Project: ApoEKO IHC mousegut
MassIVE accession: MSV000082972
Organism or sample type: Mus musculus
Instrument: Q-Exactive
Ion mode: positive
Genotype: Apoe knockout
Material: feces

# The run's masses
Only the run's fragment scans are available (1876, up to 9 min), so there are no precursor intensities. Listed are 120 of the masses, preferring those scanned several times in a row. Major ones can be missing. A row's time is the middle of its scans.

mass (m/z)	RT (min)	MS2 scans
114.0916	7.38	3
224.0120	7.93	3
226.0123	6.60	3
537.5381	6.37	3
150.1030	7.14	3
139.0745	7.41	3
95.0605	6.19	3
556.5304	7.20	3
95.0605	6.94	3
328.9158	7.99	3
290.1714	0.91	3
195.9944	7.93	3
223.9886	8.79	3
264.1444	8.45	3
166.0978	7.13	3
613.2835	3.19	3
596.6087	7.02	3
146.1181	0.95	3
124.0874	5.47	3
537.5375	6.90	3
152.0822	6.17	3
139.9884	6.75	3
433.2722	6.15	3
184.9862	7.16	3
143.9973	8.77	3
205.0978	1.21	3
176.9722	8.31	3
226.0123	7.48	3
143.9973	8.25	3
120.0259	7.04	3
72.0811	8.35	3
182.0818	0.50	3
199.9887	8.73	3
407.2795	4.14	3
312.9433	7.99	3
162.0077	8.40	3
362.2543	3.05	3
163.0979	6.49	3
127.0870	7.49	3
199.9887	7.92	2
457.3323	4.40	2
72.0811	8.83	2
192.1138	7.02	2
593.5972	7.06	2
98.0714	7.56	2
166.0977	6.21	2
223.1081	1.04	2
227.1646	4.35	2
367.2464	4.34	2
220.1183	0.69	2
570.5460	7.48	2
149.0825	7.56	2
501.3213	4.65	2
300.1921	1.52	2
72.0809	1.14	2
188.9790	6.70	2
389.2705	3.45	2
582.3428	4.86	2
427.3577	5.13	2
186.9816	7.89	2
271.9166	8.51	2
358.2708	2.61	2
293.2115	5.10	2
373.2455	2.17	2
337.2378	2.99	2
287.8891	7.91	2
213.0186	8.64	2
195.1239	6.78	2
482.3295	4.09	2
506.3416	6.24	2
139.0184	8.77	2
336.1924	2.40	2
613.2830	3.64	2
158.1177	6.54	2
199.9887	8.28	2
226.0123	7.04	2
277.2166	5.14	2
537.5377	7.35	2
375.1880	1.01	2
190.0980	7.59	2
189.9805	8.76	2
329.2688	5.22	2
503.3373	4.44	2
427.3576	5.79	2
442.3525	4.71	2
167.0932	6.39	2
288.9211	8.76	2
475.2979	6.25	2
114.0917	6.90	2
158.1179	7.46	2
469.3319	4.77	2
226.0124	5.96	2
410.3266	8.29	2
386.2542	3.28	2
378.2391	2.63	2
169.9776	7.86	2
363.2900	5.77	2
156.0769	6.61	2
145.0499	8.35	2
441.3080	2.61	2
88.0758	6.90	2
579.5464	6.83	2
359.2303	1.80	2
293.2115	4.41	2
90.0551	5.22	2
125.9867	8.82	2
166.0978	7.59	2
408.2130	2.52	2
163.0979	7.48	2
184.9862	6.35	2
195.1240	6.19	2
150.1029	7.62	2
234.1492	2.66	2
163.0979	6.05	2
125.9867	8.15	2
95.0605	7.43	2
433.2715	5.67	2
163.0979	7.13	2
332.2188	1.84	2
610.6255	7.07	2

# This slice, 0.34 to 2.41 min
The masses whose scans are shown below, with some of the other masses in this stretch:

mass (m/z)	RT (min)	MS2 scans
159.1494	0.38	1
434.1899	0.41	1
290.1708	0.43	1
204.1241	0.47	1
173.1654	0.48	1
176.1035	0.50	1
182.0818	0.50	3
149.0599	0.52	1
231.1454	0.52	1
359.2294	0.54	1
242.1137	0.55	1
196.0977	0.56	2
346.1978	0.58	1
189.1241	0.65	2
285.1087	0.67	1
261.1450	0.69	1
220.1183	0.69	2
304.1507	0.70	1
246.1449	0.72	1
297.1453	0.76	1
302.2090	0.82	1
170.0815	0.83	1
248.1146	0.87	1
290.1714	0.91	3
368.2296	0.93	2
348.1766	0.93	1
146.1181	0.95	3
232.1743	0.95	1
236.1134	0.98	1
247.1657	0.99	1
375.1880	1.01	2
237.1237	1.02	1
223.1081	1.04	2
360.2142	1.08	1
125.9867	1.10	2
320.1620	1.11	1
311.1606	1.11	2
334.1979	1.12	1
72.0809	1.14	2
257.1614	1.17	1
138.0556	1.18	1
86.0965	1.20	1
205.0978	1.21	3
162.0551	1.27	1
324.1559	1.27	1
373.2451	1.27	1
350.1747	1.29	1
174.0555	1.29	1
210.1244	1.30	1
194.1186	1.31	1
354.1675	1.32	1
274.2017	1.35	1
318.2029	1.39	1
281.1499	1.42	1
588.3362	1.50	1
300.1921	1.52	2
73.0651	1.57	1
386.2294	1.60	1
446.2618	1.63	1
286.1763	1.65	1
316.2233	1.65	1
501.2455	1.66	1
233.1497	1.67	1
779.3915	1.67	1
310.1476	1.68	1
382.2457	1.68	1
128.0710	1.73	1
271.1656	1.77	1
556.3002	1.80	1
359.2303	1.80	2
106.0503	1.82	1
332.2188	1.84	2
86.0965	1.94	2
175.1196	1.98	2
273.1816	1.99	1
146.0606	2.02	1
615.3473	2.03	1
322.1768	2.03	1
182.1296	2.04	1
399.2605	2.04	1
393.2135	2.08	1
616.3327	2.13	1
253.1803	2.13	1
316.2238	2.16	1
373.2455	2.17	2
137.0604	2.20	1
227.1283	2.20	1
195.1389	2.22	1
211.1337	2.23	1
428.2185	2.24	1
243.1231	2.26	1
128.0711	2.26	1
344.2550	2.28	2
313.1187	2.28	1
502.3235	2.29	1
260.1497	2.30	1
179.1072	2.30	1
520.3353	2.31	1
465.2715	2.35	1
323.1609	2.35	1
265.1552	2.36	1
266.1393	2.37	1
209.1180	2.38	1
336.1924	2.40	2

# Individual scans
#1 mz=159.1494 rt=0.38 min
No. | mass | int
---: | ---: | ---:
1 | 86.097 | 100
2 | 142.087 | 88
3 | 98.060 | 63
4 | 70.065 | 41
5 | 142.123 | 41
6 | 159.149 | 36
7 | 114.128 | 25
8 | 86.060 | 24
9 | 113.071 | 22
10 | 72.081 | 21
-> C8H19N2O+; most likely C8H18N2O as [M+H]+. No structure assigned.
Structure candidates for C8H18N2O [M+H]+, most likely first:
  C3:0 Cadaverine, CCC(=O)NCCCCCN (22%)
  something else (78%)
Fragment ions:
  70.065 C4H8N+ (C4H11NO lost)
  72.081 C4H10N+ (C4H9NO lost)
  86.060 C4H8NO+ (C4H11N lost)
  86.097 C5H12N+ (C3H7NO lost)
  114.128 C7H16N+ (CH3NO lost)
  142.123 C8H16NO+ (NH3 lost)
  159.149 precursor

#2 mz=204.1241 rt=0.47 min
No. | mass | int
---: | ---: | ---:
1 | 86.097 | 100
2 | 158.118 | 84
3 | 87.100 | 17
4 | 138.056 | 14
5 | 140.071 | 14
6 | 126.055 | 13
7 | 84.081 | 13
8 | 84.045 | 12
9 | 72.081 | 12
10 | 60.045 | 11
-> Ion formula C9H18NO4+; adduct and structure open.
Fragment ions:
  60.045 C2H6NO+
  72.081 C4H10N+
  84.045 C4H6NO+
  84.081 C5H10N+
  86.097 C5H12N+
  126.055 C6H8NO2+
  138.056 C7H8NO2+
  140.071 C7H10NO2+
  158.118 C8H16NO2+ (CH2O2 lost)

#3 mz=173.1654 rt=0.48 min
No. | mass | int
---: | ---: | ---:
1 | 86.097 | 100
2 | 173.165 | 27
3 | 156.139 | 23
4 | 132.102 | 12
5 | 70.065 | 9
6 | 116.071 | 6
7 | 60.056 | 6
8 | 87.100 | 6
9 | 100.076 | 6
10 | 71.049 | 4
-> C9H21N2O+; most likely C9H20N2O as [M+H]+. No structure assigned. Class: Carboximidic acids and derivatives.
Fragment ions:
  70.065 C4H8N+
  71.049 C4H7O+
  86.097 C5H12N+ (C4H9NO lost)
  100.076 C5H10NO+ (C4H11N lost)
  156.139 C9H18NO+ (NH3 lost)
  173.165 precursor

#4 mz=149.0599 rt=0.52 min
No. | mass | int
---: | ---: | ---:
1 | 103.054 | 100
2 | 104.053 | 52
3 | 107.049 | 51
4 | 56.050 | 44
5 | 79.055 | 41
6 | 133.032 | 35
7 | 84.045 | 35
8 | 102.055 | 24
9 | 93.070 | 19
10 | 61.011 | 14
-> Ion formula C9H9O2+; adduct and structure open.
Fragment ions:
  79.055 C6H7+ (C3H2O2 lost)
  93.070 C7H9+ (C2O2 lost)
  103.054 C8H7+ (CH2O2 lost)
  107.049 C7H7O+ (C2H2O lost)

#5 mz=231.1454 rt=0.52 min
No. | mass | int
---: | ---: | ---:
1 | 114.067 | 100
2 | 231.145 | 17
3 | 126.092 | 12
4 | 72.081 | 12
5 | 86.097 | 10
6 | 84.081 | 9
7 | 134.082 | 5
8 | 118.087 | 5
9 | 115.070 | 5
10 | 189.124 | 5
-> C9H19N4O3+; most likely C9H18N4O3 as [M+H]+. No structure assigned.
Fragment ions:
  72.081 C4H10N+
  84.081 C5H10N+
  86.097 C5H12N+
  114.067 C4H8N3O+
  118.087 C5H12NO2+
  126.092 C7H12NO+
  134.082 C5H12NO3+ (C4H7N3 lost)
  189.124 C8H17N2O3+ (CH2N2 lost)
  231.145 precursor

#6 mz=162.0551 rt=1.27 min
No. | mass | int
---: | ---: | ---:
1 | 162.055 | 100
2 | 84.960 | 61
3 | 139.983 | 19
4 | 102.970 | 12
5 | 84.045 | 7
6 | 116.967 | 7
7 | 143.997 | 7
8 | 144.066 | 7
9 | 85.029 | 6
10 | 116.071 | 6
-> Tentative composition C9H8NO2+.

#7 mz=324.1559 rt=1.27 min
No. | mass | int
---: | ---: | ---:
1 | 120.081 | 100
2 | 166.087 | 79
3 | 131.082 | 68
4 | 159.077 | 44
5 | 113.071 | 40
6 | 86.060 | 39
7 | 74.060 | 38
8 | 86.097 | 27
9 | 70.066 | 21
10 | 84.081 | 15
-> Tentatively Gly-Thr-Phe, CC(O)C(NC(=O)CN)C(=O)NC(Cc1ccccc1)C(=O)O or a related isomer (C15H21N3O5, [M+H]+).
Fragment ions:
  70.066 C4H8N+
  74.060 C3H8NO+
  84.081 C5H10N+
  86.060 C4H8NO+
  86.097 C5H12N+
  113.071 C5H9N2O+
  120.081 C8H10N+
  131.082 C5H11N2O2+
  159.077 C6H11N2O3+
  166.087 C9H12NO2+

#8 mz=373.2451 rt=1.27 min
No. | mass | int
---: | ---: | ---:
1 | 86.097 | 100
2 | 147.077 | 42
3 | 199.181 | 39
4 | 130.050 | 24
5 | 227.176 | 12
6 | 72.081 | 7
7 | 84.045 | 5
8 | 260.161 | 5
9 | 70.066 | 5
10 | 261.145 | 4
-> Tentatively Ile-Ile-Gln, CCC(C)C(N)C(=O)NC(C(=O)NC(CCC(N)=O)C(=O)O)C(C)CC or a related isomer (C17H32N4O5, [M+H]+).
Structure candidates for C17H32N4O5 [M+H]+, most likely first:
  Ile-Ile-Gln, CCC(C)C(N)C(=O)NC(C(=O)NC(CCC(N)=O)C(=O)O)C(C)CC (12%)
  Ile-Leu-Gln, CCC(C)C(N)C(=O)NC(CC(C)C)C(=O)NC(CCC(N)=O)C(=O)O (4%)
  Leu-Leu-Gln, CC(C)CC(N)C(=O)NC(CC(C)C)C(=O)NC(CCC(N)=O)C(=O)O (3%)
  something else (81%)
Fragment ions:
  70.066 C4H8N+
  72.081 C4H10N+
  84.045 C4H6NO+
  86.097 C5H12N+
  130.050 C5H8NO3+
  147.077 C5H11N2O3+
  199.181 C11H23N2O+
  227.176 C12H23N2O2+
  260.161 C11H22N3O4+
  261.145 C11H21N2O5+

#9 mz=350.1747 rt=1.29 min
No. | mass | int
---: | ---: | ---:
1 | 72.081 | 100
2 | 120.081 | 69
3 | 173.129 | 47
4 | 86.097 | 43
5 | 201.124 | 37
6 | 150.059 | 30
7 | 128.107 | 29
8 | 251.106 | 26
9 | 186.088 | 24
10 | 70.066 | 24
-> Tentatively Val-Thr-Met, CSCCC(NC(=O)C(NC(=O)C(N)C(C)C)C(C)O)C(=O)O or a related isomer (C14H27N3O5S, [M+H]+).
Structure candidates for C14H27N3O5S [M+H]+, most likely first:
  Val-Thr-Met, CSCCC(NC(=O)C(NC(=O)C(N)C(C)C)C(C)O)C(=O)O (39%)
  something else (61%)
Fragment ions:
  70.066 C4H8N+
  72.081 C4H10N+
  86.097 C5H12N+
  120.081 C8H10N+
  128.107 C7H14NO+
  150.059 C5H12NO2S+
  173.129 C8H17N2O2+
  186.088 C7H12N3O3+
  201.124 C9H17N2O3+
  251.106 C9H19N2O4S+ (C5H9NO lost)

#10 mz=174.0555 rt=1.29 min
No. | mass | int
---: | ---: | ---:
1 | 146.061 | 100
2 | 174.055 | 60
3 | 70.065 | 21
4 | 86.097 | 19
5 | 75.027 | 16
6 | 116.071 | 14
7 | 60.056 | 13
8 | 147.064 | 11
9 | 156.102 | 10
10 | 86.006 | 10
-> C10H8NO2+; most likely C10H7NO2 as [M+H]+. No structure assigned.
Structure candidates for C10H7NO2 [M+H]+, most likely first:
  2-quinolinecarboxylic acid, O=C(O)c1ccc2ccccc2n1 (36%)
  something else (64%)
Fragment ions:
  146.061 C9H8NO+ (CO lost)
  174.055 precursor

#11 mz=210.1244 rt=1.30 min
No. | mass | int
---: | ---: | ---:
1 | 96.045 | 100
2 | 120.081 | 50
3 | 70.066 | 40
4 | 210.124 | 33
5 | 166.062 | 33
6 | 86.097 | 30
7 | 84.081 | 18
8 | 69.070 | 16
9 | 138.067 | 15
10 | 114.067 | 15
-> Tentative composition C10H16N3O2+. This spectrum alone may not be enough to confirm it.
Fragment ions:
  69.070 C5H9+
  70.066 C4H8N+
  84.081 C5H10N+
  86.097 C5H12N+
  96.045 C5H6NO+
  114.067 C4H8N3O+ (C6H8O lost)
  120.081 C8H10N+ (C2H6N2O2 lost)
  138.067 C6H8N3O+ (C4H8O lost)
  166.062 C7H8N3O2+ (C3H8 lost)
  210.124 precursor

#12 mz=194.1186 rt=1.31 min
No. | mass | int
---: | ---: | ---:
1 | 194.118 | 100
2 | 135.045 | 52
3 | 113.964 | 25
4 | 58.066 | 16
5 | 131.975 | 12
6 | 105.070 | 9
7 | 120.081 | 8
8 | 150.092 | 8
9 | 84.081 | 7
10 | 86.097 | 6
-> Tentative composition C11H16NO2+.
Fragment ions:
  58.066 C3H8N+
  84.081 C5H10N+
  86.097 C5H12N+
  105.070 C8H9+ (C3H7NO2 lost)
  120.081 C8H10N+ (C3H6O2 lost)
  135.045 C8H7O2+ (C3H9N lost)
  150.092 C9H12NO+ (C2H4O lost)
  194.118 precursor

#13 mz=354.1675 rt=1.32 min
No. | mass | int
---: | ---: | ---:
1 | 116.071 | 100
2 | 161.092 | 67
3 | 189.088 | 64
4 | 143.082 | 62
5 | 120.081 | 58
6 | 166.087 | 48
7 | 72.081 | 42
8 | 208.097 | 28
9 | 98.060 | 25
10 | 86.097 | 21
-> [M+H]+ of C16H23N3O6; probably Ser-Thr-Phe, CC(O)C(NC(=O)C(N)CO)C(=O)NC(Cc1ccccc1)C(=O)O or a near isomer. Class: Polypeptides.
Fragment ions:
  72.081 C4H10N+
  86.097 C5H12N+
  98.060 C5H8NO+
  116.071 C5H10NO2+
  120.081 C8H10N+
  143.082 C6H11N2O2+
  161.092 C6H13N2O3+
  166.087 C9H12NO2+
  189.088 C7H13N2O4+
  208.097 C11H14NO3+

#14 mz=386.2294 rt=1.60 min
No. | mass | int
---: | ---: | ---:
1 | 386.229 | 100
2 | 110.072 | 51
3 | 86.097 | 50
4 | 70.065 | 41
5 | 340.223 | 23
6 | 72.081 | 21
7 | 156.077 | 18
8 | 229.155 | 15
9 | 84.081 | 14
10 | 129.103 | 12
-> C18H32N3O6+; most likely C18H31N3O6 as [M+H]+. No structure assigned.
Fragment ions:
  70.065 C4H8N+
  72.081 C4H10N+
  84.081 C5H10N+
  86.097 C5H12N+
  110.072 C5H8N3+
  129.103 C6H13N2O+
  156.077 C6H10N3O2+
  229.155 C11H21N2O3+
  340.223 C17H30N3O4+ (CH2O2 lost)
  386.229 precursor

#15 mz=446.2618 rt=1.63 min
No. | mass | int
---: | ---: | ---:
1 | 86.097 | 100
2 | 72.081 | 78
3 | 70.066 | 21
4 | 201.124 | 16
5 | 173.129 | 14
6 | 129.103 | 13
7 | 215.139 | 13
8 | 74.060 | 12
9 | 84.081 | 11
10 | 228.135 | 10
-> C19H36N5O7+; most likely C19H35N5O7 as [M+H]+. No structure assigned.
Fragment ions:
  70.066 C4H8N+
  72.081 C4H10N+
  74.060 C3H8NO+
  84.081 C5H10N+
  86.097 C5H12N+
  129.103 C6H13N2O+
  173.129 C8H17N2O2+
  201.124 C9H17N2O3+
  215.139 C10H19N2O3+
  228.135 C10H18N3O3+

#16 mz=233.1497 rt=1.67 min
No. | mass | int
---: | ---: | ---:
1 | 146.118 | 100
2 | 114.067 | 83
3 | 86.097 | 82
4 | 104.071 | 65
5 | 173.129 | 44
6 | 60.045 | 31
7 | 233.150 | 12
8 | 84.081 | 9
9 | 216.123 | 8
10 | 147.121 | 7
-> C10H21N2O4+; most likely C10H20N2O4 as [M+H]+. No structure assigned.
Fragment ions:
  60.045 C2H6NO+
  84.081 C5H10N+
  86.097 C5H12N+
  104.071 C4H10NO2+
  146.118 C7H16NO2+ (C3H5NO2 lost)
  173.129 C8H17N2O2+ (C2H4O2 lost)
  216.123 C10H18NO4+ (NH3 lost)
  233.150 precursor

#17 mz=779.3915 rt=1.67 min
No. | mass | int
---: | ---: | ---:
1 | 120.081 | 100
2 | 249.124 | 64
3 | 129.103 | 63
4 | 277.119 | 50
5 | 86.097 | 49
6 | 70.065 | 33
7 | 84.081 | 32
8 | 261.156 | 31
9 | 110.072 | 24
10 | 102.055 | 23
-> C35H55N8O12+; most likely C35H54N8O12 as [M+H]+. No structure assigned. Class: Carboxylic acids and derivatives.
Fragment ions:
  70.065 C4H8N+
  84.081 C5H10N+
  86.097 C5H12N+
  102.055 C4H8NO2+
  110.072 C5H8N3+
  120.081 C8H10N+
  129.103 C6H13N2O+
  249.124 C13H17N2O3+
  261.156 C10H21N4O4+
  277.119 C14H17N2O4+

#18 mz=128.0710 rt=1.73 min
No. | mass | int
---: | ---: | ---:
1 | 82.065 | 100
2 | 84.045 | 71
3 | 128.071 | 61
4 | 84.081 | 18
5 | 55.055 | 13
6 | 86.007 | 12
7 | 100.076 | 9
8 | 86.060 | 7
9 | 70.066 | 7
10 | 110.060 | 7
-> Level 3: related to the [M+H-H2O]+ ion of 5-aminopentanoate, NCCCCC(=O)O, with +CO (+27.9949 Da). 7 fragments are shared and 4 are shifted. Ion formula C6H10NO2+. The formula is firmer than the structure.
Fragment ions:
  55.055 C4H7+ (C2H3NO2 lost)
  82.065 C5H8N+ (CH2O2 lost)
  84.045 C4H6NO+ (C2H4O lost)
  86.060 C4H8NO+ (C2H2O lost)
  100.076 C5H10NO+ (CO lost)
  110.060 C6H8NO+ (H2O lost)
  128.071 precursor

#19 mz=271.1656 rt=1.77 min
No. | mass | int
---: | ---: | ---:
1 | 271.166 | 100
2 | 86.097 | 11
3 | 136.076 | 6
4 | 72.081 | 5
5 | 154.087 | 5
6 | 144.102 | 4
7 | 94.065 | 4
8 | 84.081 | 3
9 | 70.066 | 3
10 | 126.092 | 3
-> Tentative composition C13H23N2O4+.
Fragment ions:
  70.066 C4H8N+
  72.081 C4H10N+
  84.081 C5H10N+
  86.097 C5H12N+
  94.065 C6H8N+
  126.092 C7H12NO+
  136.076 C8H10NO+
  144.102 C7H14NO2+
  154.087 C8H12NO2+
  271.166 precursor

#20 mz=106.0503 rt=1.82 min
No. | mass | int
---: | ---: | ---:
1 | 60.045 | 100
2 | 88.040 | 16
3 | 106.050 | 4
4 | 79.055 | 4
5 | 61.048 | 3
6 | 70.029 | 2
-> [M+H]+ of C3H7NO3: SERINE, NC(CO)C(=O)O.
Structure candidates for C3H7NO3 [M+H]+, most likely first:
  SERINE, NC(CO)C(=O)O (92%)
  something else (8%)
Fragment ions:
  60.045 C2H6NO+ (CH2O2 lost)
  88.040 C3H6NO2+ (H2O lost)
  106.050 precursor

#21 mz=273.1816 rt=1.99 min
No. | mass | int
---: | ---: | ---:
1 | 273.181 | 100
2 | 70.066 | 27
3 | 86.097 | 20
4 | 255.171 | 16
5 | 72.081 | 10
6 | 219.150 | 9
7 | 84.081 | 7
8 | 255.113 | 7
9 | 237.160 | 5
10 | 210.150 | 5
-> Tentative composition C13H25N2O4+.
Fragment ions:
  70.066 C4H8N+
  72.081 C4H10N+
  84.081 C5H10N+
  86.097 C5H12N+
  210.150 C12H20NO2+ (CH5NO2 lost)
  219.150 C13H19N2O+ (3 H2O lost)
  237.160 C13H21N2O2+ (2 H2O lost)
  255.171 C13H23N2O3+ (H2O lost)
  273.181 precursor

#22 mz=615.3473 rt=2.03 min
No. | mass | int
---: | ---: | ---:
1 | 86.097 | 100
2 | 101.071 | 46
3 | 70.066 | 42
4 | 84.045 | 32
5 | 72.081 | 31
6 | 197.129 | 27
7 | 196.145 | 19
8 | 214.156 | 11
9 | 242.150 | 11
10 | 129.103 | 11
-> C26H47N8O9+; most likely C26H46N8O9 as [M+H]+. No structure assigned.
Fragment ions:
  70.066 C4H8N+
  72.081 C4H10N+
  84.045 C4H6NO+
  86.097 C5H12N+
  101.071 C4H9N2O+
  129.103 C6H13N2O+
  196.145 C10H18N3O+
  197.129 C10H17N2O2+
  214.156 C10H20N3O2+
  242.150 C11H20N3O3+

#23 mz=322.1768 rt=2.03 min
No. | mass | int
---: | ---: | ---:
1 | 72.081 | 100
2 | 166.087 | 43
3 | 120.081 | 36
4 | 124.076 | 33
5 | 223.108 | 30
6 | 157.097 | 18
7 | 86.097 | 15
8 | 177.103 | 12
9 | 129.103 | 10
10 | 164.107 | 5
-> C16H24N3O4+; most likely C16H23N3O4 as [M+H]+. No structure assigned.
Structure candidates for C16H23N3O4 [M+H]+, most likely first:
  Val-Gly-Phe, CC(C)C(N)C(=O)NCC(=O)NC(Cc1ccccc1)C(=O)O (48%)
  something else (52%)
Fragment ions:
  72.081 C4H10N+
  86.097 C5H12N+
  120.081 C8H10N+
  124.076 C7H10NO+
  129.103 C6H13N2O+
  157.097 C7H13N2O2+
  164.107 C10H14NO+
  166.087 C9H12NO2+
  177.103 C10H13N2O+
  223.108 C11H15N2O3+ (C5H9NO lost)

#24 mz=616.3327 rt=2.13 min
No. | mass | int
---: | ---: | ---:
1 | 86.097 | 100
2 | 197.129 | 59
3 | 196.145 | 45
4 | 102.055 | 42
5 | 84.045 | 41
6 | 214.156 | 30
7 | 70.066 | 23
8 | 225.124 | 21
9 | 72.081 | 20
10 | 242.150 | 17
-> C26H46N7O10+; most likely C26H45N7O10 as [M+H]+. No structure assigned.
Fragment ions:
  70.066 C4H8N+
  72.081 C4H10N+
  84.045 C4H6NO+
  86.097 C5H12N+
  102.055 C4H8NO2+
  196.145 C10H18N3O+
  197.129 C10H17N2O2+
  214.156 C10H20N3O2+
  225.124 C11H17N2O3+
  242.150 C11H20N3O3+

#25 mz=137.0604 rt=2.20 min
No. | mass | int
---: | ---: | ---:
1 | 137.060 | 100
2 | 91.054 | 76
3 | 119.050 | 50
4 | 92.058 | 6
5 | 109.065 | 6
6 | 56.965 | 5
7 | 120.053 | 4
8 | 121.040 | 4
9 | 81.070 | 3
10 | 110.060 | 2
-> C8H9O2+; most likely C8H8O2 as [M+H]+. No structure assigned.
Structure candidates for C8H8O2 [M+H]+, most likely first:
  Phenylacetic acid, O=C(O)Cc1ccccc1 (11%)
  2'-Hydroxyacetophenone, CC(=O)c1ccccc1O (9%)
  3,4-Dihydroxystyrene, C=Cc1ccc(O)c(O)c1 (3%)
  something else (77%)
Fragment ions:
  81.070 C6H9+ (C2O2 lost)
  91.054 C7H7+ (CH2O2 lost)
  109.065 C7H9O+ (CO lost)
  119.050 C8H7O+ (H2O lost)
  137.060 precursor

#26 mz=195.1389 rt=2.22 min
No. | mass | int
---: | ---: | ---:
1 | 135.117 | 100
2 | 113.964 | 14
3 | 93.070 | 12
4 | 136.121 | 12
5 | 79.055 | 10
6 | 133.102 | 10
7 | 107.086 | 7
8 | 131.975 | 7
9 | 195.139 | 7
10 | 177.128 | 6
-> Ion formula C12H19O2+; adduct and structure open.
Fragment ions:
  79.055 C6H7+
  93.070 C7H9+
  107.086 C8H11+ (C4H8O2 lost)
  133.102 C10H13+ (C2H6O2 lost)
  135.117 C10H15+ (C2H4O2 lost)
  177.128 C12H17O+ (H2O lost)
  195.139 precursor

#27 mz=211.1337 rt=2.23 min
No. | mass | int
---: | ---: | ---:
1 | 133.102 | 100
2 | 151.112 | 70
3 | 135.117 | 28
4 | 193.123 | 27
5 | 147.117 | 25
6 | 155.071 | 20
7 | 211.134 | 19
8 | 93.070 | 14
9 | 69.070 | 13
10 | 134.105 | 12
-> [M+H]+, C12H18O3, CCC=CCC1C(=O)CCC1CC(=O)O, Jasmonic acid [level 2].
Fragment ions:
  69.070 C5H9+
  93.070 C7H9+
  133.102 C10H13+ (C2H6O3 lost)
  147.117 C11H15+ (CH2O2 + H2O lost)
  151.112 C10H15O+ (C2H4O2 lost)
  155.071 C8H11O3+ (C4H8 lost)
  193.123 C12H17O2+ (H2O lost)
  211.134 precursor

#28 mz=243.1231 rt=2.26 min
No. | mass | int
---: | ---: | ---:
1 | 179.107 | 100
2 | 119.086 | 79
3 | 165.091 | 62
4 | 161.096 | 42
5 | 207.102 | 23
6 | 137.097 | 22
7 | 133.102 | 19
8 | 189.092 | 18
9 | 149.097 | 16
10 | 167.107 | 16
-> Level 4: C12H19O5+.
Fragment ions:
  119.086 C9H11+
  133.102 C10H13+
  137.097 C9H13O+
  149.097 C10H13O+ (C2H6O4 lost)
  161.096 C11H13O+
  165.091 C10H13O2+ (C2H6O3 lost)
  167.107 C10H15O2+ (C2H4O3 lost)
  179.107 C11H15O2+ (CH2O2 + H2O lost)
  189.092 C12H13O2+ (3 H2O lost)
  207.102 C12H15O3+ (2 H2O lost)

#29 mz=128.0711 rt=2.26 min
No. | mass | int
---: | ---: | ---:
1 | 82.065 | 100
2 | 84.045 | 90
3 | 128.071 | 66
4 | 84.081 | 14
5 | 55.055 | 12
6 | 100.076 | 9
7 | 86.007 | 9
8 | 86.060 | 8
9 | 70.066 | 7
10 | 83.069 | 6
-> Level 3: related to the [M+H-H2O]+ ion of 5-aminopentanoate, NCCCCC(=O)O, with +CO (+27.9949 Da). 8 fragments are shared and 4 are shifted. That gives C6H10NO2+. The formula is firmer than the structure.
Fragment ions:
  55.055 C4H7+ (C2H3NO2 lost)
  82.065 C5H8N+ (CH2O2 lost)
  84.045 C4H6NO+ (C2H4O lost)
  86.060 C4H8NO+ (C2H2O lost)
  100.076 C5H10NO+ (CO lost)
  128.071 precursor

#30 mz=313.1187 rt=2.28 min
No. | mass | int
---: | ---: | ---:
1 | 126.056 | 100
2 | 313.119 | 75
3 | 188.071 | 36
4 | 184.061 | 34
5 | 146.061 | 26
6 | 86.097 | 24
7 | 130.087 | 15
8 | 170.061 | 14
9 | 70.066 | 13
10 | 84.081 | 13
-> C17H17N2O4+; most likely C17H16N2O4 as [M+H]+. No structure assigned.
Structure candidates for C17H16N2O4 [M+H]+, most likely first:
  Calipyridone C, Cc1cc(O)cc(=O)n1C(Cc1c[nH]c2ccccc12)C(=O)O (50%)
  2-(2,6-dihydroxyanilino)-3-(1H-indol-3-yl)propanoic acid, O=C(O)C(Cc1c[nH]c2ccccc12)Nc1c(O)cccc1O (3%)
  something else (47%)
Fragment ions:
  70.066 C4H8N+
  84.081 C5H10N+
  126.056 C6H8NO2+
  146.061 C9H8NO+
  170.061 C11H8NO+
  184.061 C8H10NO4+
  188.071 C11H10NO2+
  313.119 precursor

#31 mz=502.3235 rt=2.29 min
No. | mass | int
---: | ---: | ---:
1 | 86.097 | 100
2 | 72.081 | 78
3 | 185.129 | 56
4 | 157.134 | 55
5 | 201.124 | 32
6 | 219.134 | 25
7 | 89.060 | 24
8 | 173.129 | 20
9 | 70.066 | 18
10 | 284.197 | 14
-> C23H44N5O7+; most likely C23H43N5O7 as [M+H]+. No structure assigned. Class: Carboxylic acids and derivatives.
Fragment ions:
  70.066 C4H8N+
  72.081 C4H10N+
  86.097 C5H12N+
  89.060 C4H9O2+
  157.134 C8H17N2O+
  173.129 C8H17N2O2+
  185.129 C9H17N2O2+
  201.124 C9H17N2O3+
  219.134 C9H19N2O4+
  284.197 C14H26N3O3+

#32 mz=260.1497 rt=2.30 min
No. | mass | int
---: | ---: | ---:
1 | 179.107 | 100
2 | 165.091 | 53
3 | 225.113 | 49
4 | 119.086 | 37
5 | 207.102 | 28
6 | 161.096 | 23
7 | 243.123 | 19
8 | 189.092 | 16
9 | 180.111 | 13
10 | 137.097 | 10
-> Ion formula C12H22NO5+; adduct and structure open.
Fragment ions:
  119.086 C9H11+
  137.097 C9H13O+
  161.096 C11H13O+
  165.091 C10H13O2+
  179.107 C11H15O2+
  189.092 C12H13O2+
  207.102 C12H15O3+ (2 H2O + NH3 lost)
  225.113 C12H17O4+ (H2O + NH3 lost)
  243.123 C12H19O5+ (NH3 lost)

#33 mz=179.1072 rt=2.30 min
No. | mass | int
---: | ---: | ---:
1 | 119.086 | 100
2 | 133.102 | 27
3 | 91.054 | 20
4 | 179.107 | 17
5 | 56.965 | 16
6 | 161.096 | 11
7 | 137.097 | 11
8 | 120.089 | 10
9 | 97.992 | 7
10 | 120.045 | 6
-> Ion formula C11H15O2+; adduct and structure open.
Fragment ions:
  91.054 C7H7+ (C4H8O2 lost)
  119.086 C9H11+ (C2H4O2 lost)
  133.102 C10H13+ (CH2O2 lost)
  137.097 C9H13O+ (C2H2O lost)
  161.096 C11H13O+ (H2O lost)
  179.107 precursor

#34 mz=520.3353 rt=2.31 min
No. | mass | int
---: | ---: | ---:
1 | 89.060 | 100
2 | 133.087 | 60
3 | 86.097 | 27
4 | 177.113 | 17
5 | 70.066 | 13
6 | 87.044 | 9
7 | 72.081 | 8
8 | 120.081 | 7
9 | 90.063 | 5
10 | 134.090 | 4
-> Ion formula C22H50NO12+; adduct and structure open. Class: Organooxygen compounds.
Fragment ions:
  87.044 C4H7O2+
  89.060 C4H9O2+
  133.087 C6H13O3+
  177.113 C8H17O4+

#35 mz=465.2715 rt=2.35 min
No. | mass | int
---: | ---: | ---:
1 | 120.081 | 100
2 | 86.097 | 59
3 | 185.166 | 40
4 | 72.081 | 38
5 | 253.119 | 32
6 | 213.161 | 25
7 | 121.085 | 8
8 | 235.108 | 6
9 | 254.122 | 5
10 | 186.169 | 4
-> Ion formula C23H37N4O6+; adduct and structure open.
Fragment ions:
  72.081 C4H10N+
  86.097 C5H12N+
  120.081 C8H10N+
  185.166 C10H21N2O+
  213.161 C11H21N2O2+
  235.108 C12H15N2O3+
  253.119 C12H17N2O4+

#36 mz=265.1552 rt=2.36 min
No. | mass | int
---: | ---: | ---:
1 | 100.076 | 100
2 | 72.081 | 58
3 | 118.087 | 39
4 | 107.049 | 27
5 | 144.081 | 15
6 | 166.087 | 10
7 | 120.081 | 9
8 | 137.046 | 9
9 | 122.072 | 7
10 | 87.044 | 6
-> Ion formula C14H21N2O3+; adduct and structure open.
Fragment ions:
  72.081 C4H10N+
  87.044 C4H7O2+
  100.076 C5H10NO+
  107.049 C7H7O+
  118.087 C5H12NO2+
  120.081 C8H10N+
  144.081 C10H10N+
  166.087 C9H12NO2+ (C5H9NO lost)

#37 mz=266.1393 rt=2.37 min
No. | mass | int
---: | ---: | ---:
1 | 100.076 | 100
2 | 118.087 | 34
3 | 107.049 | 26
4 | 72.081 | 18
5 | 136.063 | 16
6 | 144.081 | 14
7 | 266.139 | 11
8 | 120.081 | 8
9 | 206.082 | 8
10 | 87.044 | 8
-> Ion formula C14H20NO4+; adduct and structure open.
Fragment ions:
  72.081 C4H10N+
  87.044 C4H7O2+
  100.076 C5H10NO+
  107.049 C7H7O+
  118.087 C5H12NO2+
  120.081 C8H10N+
  144.081 C10H10N+
  206.082 C11H12NO3+ (C3H8O lost)
  266.139 precursor

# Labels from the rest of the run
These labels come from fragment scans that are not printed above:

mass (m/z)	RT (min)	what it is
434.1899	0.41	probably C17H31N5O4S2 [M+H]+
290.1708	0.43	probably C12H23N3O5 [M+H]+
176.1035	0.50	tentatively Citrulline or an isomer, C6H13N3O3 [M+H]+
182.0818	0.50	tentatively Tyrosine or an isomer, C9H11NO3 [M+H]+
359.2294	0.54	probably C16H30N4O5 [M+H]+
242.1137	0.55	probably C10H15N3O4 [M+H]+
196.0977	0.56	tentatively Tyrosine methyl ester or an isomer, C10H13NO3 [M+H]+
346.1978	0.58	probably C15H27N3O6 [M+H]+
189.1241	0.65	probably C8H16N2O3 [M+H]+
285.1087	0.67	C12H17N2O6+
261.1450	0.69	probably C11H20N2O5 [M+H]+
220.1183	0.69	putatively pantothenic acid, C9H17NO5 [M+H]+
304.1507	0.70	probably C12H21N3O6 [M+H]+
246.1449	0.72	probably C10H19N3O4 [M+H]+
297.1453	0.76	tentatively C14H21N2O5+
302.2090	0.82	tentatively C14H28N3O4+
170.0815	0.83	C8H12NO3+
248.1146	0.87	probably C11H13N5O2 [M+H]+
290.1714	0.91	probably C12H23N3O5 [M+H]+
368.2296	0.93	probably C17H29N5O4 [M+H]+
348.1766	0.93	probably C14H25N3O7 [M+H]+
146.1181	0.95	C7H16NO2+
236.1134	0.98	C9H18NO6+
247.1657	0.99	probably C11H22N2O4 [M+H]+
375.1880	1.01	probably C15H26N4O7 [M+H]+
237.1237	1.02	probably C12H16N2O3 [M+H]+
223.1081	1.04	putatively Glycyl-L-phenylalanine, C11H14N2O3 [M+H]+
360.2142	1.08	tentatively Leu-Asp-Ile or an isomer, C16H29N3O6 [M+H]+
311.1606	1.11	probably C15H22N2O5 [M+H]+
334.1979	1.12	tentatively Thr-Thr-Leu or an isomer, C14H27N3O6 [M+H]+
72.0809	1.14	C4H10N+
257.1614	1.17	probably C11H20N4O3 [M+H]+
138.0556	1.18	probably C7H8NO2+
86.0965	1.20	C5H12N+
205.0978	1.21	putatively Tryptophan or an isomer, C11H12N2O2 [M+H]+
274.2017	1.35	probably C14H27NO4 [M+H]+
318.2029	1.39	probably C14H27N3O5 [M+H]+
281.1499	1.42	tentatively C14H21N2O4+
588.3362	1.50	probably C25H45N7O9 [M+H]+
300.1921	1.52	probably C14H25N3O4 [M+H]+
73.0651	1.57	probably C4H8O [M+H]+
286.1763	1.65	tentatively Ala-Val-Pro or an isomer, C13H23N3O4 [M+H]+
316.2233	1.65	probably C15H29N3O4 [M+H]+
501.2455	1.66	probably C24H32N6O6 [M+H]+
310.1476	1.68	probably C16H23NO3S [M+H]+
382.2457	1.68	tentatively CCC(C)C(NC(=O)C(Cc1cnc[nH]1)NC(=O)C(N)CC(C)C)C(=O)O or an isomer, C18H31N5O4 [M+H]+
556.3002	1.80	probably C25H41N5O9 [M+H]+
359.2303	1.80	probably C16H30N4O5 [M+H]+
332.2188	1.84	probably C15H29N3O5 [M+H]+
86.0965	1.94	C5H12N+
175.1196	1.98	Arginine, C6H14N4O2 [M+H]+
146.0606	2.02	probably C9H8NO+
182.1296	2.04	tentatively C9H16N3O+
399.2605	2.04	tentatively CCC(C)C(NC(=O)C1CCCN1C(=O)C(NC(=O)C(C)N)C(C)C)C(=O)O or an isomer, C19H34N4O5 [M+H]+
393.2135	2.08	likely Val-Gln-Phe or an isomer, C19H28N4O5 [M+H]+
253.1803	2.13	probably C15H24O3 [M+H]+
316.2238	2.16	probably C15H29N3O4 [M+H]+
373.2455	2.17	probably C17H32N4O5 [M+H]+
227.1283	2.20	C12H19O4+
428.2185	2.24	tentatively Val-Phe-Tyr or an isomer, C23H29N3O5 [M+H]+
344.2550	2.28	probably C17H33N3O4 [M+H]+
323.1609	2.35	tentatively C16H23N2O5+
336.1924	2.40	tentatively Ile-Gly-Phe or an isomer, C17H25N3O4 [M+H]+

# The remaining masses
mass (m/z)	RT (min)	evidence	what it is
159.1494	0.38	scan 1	probably C8H18N2O [M+H]+
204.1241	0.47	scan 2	C9H18NO4+
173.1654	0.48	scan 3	probably C9H20N2O [M+H]+
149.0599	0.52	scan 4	C9H9O2+
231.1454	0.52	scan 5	probably C9H18N4O3 [M+H]+
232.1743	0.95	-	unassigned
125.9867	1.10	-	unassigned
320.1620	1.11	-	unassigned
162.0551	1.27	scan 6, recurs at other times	tentatively C9H8NO2+ (perhaps background, or a peak's tail)
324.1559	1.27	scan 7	tentatively Gly-Thr-Phe or an isomer, C15H21N3O5 [M+H]+
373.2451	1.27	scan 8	tentatively Ile-Ile-Gln or an isomer, C17H32N4O5 [M+H]+
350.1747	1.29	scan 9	tentatively Val-Thr-Met or an isomer, C14H27N3O5S [M+H]+
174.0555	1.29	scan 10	probably C10H7NO2 [M+H]+
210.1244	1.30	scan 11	tentatively C10H16N3O2+
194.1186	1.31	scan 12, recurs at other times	tentatively C11H16NO2+ (perhaps background, or a peak's tail)
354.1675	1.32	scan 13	likely Ser-Thr-Phe or an isomer, C16H23N3O6 [M+H]+
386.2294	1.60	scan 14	probably C18H31N3O6 [M+H]+
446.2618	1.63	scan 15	probably C19H35N5O7 [M+H]+
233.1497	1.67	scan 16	probably C10H20N2O4 [M+H]+
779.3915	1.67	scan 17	probably C35H54N8O12 [M+H]+
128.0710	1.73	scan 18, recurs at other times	C6H10NO2+ (perhaps background, or a peak's tail)
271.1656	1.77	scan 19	tentatively C13H23N2O4+
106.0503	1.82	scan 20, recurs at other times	SERINE, C3H7NO3 [M+H]+ (perhaps background, or a peak's tail)
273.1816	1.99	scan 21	tentatively C13H25N2O4+
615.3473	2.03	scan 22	probably C26H46N8O9 [M+H]+
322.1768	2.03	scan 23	probably C16H23N3O4 [M+H]+
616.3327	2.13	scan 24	probably C26H45N7O10 [M+H]+
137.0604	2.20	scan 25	probably C8H8O2 [M+H]+
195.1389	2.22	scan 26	C12H19O2+
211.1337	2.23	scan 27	putatively Jasmonic acid, C12H18O3 [M+H]+
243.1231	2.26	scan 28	C12H19O5+
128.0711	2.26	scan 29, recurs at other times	C6H10NO2+ (perhaps background, or a peak's tail)
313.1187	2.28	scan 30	probably C17H16N2O4 [M+H]+
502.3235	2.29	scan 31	probably C23H43N5O7 [M+H]+
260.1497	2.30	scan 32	C12H22NO5+
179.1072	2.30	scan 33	C11H15O2+
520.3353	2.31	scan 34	C22H50NO12+
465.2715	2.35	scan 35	C23H37N4O6+
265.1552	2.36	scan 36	C14H21N2O3+
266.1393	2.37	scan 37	C14H20NO4+
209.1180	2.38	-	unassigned